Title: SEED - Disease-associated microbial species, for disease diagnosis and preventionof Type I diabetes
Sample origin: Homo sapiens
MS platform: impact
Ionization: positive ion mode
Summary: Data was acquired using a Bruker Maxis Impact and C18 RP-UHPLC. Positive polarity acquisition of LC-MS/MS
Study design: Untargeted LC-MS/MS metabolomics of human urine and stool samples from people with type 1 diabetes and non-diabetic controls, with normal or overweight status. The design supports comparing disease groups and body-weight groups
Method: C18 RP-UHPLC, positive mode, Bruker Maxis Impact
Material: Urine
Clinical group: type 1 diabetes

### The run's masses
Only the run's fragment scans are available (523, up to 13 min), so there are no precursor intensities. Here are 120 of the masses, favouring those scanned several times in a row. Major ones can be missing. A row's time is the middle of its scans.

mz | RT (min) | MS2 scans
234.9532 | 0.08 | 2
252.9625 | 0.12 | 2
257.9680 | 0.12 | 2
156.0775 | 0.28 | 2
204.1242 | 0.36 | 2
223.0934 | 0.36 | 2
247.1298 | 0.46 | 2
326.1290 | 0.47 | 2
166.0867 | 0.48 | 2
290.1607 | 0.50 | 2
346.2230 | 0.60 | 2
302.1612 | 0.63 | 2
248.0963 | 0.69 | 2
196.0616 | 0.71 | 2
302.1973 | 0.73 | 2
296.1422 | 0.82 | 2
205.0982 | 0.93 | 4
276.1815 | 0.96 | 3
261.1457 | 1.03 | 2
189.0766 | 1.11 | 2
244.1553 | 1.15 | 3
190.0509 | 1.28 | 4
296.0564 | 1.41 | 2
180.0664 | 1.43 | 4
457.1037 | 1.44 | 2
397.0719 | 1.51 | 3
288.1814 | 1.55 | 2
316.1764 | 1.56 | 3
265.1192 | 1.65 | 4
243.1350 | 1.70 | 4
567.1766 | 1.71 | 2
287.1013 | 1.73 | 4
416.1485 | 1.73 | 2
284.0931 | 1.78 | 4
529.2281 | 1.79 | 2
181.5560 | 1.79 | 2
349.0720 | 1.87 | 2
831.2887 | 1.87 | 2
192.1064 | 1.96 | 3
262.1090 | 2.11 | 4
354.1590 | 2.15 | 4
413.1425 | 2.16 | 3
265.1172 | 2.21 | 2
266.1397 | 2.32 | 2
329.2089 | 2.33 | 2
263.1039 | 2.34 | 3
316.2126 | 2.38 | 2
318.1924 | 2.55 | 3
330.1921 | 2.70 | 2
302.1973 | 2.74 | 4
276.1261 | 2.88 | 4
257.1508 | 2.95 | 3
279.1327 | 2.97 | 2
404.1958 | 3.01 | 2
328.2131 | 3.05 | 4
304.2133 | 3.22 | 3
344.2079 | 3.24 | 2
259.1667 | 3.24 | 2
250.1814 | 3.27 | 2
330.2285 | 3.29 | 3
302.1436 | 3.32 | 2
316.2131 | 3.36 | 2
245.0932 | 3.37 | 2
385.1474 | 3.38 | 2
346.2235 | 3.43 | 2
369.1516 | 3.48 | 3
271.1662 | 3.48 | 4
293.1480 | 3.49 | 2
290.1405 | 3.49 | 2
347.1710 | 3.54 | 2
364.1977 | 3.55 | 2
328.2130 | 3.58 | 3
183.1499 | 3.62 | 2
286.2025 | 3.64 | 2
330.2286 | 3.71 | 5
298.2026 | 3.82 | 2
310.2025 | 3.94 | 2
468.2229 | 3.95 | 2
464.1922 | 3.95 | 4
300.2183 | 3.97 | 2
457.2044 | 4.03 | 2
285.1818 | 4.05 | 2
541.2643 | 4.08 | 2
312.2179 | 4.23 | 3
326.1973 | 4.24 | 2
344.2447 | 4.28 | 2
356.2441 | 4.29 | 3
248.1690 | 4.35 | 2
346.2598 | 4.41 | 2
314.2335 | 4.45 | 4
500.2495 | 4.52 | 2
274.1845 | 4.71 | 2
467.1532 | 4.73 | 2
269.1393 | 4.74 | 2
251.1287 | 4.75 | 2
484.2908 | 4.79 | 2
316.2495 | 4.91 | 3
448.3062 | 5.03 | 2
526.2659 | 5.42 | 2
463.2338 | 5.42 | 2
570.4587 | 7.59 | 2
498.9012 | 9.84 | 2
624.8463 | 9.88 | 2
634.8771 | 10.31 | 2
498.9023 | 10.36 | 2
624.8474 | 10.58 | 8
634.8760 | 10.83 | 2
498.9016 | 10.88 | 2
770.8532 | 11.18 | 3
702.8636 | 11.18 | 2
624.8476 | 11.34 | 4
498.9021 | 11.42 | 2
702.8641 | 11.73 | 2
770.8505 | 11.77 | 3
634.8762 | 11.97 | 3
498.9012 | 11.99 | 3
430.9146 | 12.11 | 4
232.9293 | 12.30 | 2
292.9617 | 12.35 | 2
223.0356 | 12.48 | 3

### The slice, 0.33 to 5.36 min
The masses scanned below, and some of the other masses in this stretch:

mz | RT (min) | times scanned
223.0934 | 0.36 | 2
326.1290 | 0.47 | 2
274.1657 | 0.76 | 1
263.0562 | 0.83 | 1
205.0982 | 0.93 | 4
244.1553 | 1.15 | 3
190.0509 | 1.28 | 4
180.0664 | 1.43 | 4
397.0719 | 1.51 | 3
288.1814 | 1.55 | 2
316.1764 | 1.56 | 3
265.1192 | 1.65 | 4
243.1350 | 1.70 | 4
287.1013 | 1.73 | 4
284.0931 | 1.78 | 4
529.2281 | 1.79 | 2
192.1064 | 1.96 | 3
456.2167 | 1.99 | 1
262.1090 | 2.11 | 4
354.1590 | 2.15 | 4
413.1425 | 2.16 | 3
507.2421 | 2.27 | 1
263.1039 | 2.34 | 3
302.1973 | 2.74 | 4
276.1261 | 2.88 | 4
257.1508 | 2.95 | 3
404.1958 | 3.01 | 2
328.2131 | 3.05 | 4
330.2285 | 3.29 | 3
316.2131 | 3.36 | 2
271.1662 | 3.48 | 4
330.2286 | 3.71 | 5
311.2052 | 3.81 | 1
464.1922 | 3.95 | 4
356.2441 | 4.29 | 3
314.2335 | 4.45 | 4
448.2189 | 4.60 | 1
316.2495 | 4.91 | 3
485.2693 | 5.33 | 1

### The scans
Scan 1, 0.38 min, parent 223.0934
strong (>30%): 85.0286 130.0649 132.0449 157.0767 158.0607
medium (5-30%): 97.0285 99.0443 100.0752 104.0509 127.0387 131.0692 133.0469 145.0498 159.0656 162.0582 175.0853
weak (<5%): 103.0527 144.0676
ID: Composition C7H15N2O6+; not identified further. This scan alone may not settle the call. Some main peaks are unassigned, so the spectrum may be mixed.

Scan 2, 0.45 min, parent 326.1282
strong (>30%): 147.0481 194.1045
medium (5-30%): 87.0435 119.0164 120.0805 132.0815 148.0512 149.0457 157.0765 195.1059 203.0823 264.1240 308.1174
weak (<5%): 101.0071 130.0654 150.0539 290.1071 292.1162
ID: Ion C12H24NO7S+, likely [M+H]+ of C12H23NO7S; structure open. This scan alone may not settle the call.
Peak formulas, by exact mass:
- 87.0435 = C4H7O2+
- 119.0164 = C4H7O2S+
- 120.0805 = C8H10N+
- 130.0654 = C9H8N+
- 132.0815 = C9H10N+
- 147.0481 = C6H11O2S+
- 149.0457 = C5H9O5+
- 308.1174 = C12H22NO6S+

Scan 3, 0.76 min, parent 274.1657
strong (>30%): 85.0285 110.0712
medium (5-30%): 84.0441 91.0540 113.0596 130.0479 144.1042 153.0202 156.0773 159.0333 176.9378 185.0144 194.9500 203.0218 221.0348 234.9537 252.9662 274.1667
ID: Composition C13H24NO5+; not identified further. This scan alone may not settle the call.

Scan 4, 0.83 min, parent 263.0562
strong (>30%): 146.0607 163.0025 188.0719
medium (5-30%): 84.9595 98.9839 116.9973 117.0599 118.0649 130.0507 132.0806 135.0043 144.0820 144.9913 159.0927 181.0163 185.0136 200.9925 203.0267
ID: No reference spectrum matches. No formula scored well. Losses from the precursor: C6H10O4 to 116.9973. Small ions: 132.0806 C9H10N+, 130.0507 C5H8NO3+, 118.0649 C8H8N+.

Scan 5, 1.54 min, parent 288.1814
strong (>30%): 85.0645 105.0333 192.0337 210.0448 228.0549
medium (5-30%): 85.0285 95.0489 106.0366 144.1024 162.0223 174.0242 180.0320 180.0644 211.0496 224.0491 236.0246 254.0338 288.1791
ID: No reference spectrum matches. No formula scored well. Small ions: 144.1024 C7H14NO2+, 85.0285 C4H5O2+.

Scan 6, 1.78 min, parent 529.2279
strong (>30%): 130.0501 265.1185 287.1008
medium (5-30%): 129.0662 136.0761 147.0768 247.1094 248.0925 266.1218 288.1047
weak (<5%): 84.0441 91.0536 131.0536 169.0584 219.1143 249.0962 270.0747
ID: Ion formula probably C26H33N4O8+.
Peak formulas, by exact mass:
- 129.0662 = C5H9N2O2+
- 130.0501 = C5H8NO3+
- 136.0761 = C8H10NO+
- 147.0768 = C5H11N2O3+
- 248.0925 = C13H14NO4+
- 265.1185 = C13H17N2O4+
- 287.1008 = C12H17NO7+•

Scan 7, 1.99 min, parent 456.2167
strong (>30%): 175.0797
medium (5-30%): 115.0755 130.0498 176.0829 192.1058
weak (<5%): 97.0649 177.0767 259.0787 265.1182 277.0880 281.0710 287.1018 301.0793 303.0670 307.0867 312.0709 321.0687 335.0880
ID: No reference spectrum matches. No formula scored well. Small ions: 130.0498 C5H8NO3+, 115.0755 C6H11O2+.

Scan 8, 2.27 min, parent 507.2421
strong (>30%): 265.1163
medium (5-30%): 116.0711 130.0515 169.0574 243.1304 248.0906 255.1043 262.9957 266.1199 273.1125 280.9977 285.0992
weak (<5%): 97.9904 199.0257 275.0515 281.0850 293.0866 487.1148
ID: Ion formula probably C22H36N4NaO8+.
Peak formulas, by exact mass:
- 116.0711 = C5H10NO2+
- 243.1304 = C6H19N4O6+
- 248.0906 = C11H15NNaO4+
- 255.1043 = C19H13N+•
- 265.1163 = C11H18N2NaO4+
- 275.0515 = C9H11N2O8+
- 281.0850 = C9H14N4NaO5+

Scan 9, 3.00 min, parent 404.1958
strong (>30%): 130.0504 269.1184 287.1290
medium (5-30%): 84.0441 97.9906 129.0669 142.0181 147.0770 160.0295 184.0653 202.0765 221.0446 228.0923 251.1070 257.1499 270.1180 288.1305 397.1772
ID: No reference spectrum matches. No formula scored well. Small ions: 147.0770 C5H11N2O3+, 130.0504 C5H8NO3+, 84.0441 C4H6NO+.

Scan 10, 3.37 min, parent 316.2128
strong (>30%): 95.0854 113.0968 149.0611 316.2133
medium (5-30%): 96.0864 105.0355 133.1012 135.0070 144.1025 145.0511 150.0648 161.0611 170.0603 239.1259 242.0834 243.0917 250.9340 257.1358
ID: Ion C16H30NO5+, likely [M+H]+ of C16H29NO5; structure open. This scan alone may not settle the call.
Peak formulas, by exact mass:
- 95.0854 = C7H11+
- 113.0968 = C7H13O+
- 133.1012 = C10H13+
- 144.1025 = C7H14NO2+
- 316.2133 = precursor

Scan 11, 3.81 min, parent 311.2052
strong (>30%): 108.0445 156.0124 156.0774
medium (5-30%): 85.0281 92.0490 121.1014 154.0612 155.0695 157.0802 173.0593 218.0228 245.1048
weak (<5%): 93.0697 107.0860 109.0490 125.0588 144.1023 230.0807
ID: Composition C17H28NO4+; not identified further. What was isolated is the M+1 isotope of that ion.

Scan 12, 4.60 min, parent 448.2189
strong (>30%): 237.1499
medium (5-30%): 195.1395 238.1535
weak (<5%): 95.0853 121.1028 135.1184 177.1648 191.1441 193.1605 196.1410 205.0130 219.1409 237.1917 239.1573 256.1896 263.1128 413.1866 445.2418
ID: Ion formula probably C20H34NO10+. This scan alone may not settle the call.
Peak formulas, by exact mass:
- 237.1499 = C14H21O3+

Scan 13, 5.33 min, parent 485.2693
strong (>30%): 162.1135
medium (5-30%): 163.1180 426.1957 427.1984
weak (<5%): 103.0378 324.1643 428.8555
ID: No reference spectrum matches. No formula scored well. Losses from the precursor: C3H9N to 426.1957. Small ions: 162.1135 C7H16NO3+.

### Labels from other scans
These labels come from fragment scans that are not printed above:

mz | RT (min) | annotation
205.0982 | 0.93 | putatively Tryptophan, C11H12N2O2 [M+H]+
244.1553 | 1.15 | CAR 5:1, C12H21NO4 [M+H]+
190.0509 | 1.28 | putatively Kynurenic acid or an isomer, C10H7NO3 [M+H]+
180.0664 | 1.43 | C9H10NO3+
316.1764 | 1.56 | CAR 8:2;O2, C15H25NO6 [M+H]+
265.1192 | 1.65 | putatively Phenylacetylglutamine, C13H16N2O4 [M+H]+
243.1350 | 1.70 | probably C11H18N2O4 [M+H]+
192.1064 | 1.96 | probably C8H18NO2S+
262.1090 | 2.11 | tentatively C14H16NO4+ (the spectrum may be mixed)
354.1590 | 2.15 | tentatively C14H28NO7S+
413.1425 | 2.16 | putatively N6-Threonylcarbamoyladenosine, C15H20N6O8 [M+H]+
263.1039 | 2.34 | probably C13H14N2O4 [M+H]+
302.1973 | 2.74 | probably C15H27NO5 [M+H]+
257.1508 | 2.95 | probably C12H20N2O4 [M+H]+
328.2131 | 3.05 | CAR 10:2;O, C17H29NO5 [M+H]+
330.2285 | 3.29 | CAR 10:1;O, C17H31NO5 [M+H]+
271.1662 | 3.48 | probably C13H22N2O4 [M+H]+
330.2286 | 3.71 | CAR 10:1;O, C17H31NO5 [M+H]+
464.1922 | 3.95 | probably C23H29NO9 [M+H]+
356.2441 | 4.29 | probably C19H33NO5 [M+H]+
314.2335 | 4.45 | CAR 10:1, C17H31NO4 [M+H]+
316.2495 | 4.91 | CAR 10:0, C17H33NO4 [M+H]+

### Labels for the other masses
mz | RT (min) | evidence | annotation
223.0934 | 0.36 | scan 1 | probably C7H15N2O6+ (the spectrum may be mixed)
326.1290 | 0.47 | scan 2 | probably C12H23NO7S [M+H]+
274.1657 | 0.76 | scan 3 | probably C13H24NO5+
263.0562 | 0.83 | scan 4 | not assigned
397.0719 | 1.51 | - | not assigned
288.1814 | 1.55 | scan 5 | not assigned
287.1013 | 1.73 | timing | probably [M+Na]+ of the molecule that gives 265.1192 (putatively Phenylacetylglutamine)
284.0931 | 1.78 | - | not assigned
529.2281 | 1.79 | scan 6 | tentatively C26H33N4O8+
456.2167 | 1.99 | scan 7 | not assigned
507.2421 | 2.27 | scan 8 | tentatively C22H36N4NaO8+
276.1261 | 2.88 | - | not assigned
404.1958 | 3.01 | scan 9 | not assigned
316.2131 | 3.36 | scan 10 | probably C16H29NO5 [M+H]+
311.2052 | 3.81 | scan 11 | perhaps an isotope peak of C17H28NO4+
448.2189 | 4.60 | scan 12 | tentatively C20H34NO10+
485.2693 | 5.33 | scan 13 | not assigned

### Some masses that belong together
- At 1.65 min, 2 masses probably come from one molecule, putatively Phenylacetylglutamine (C13H16N2O4): 265.1192 [M+H]+ and 287.1013 [M+Na]+.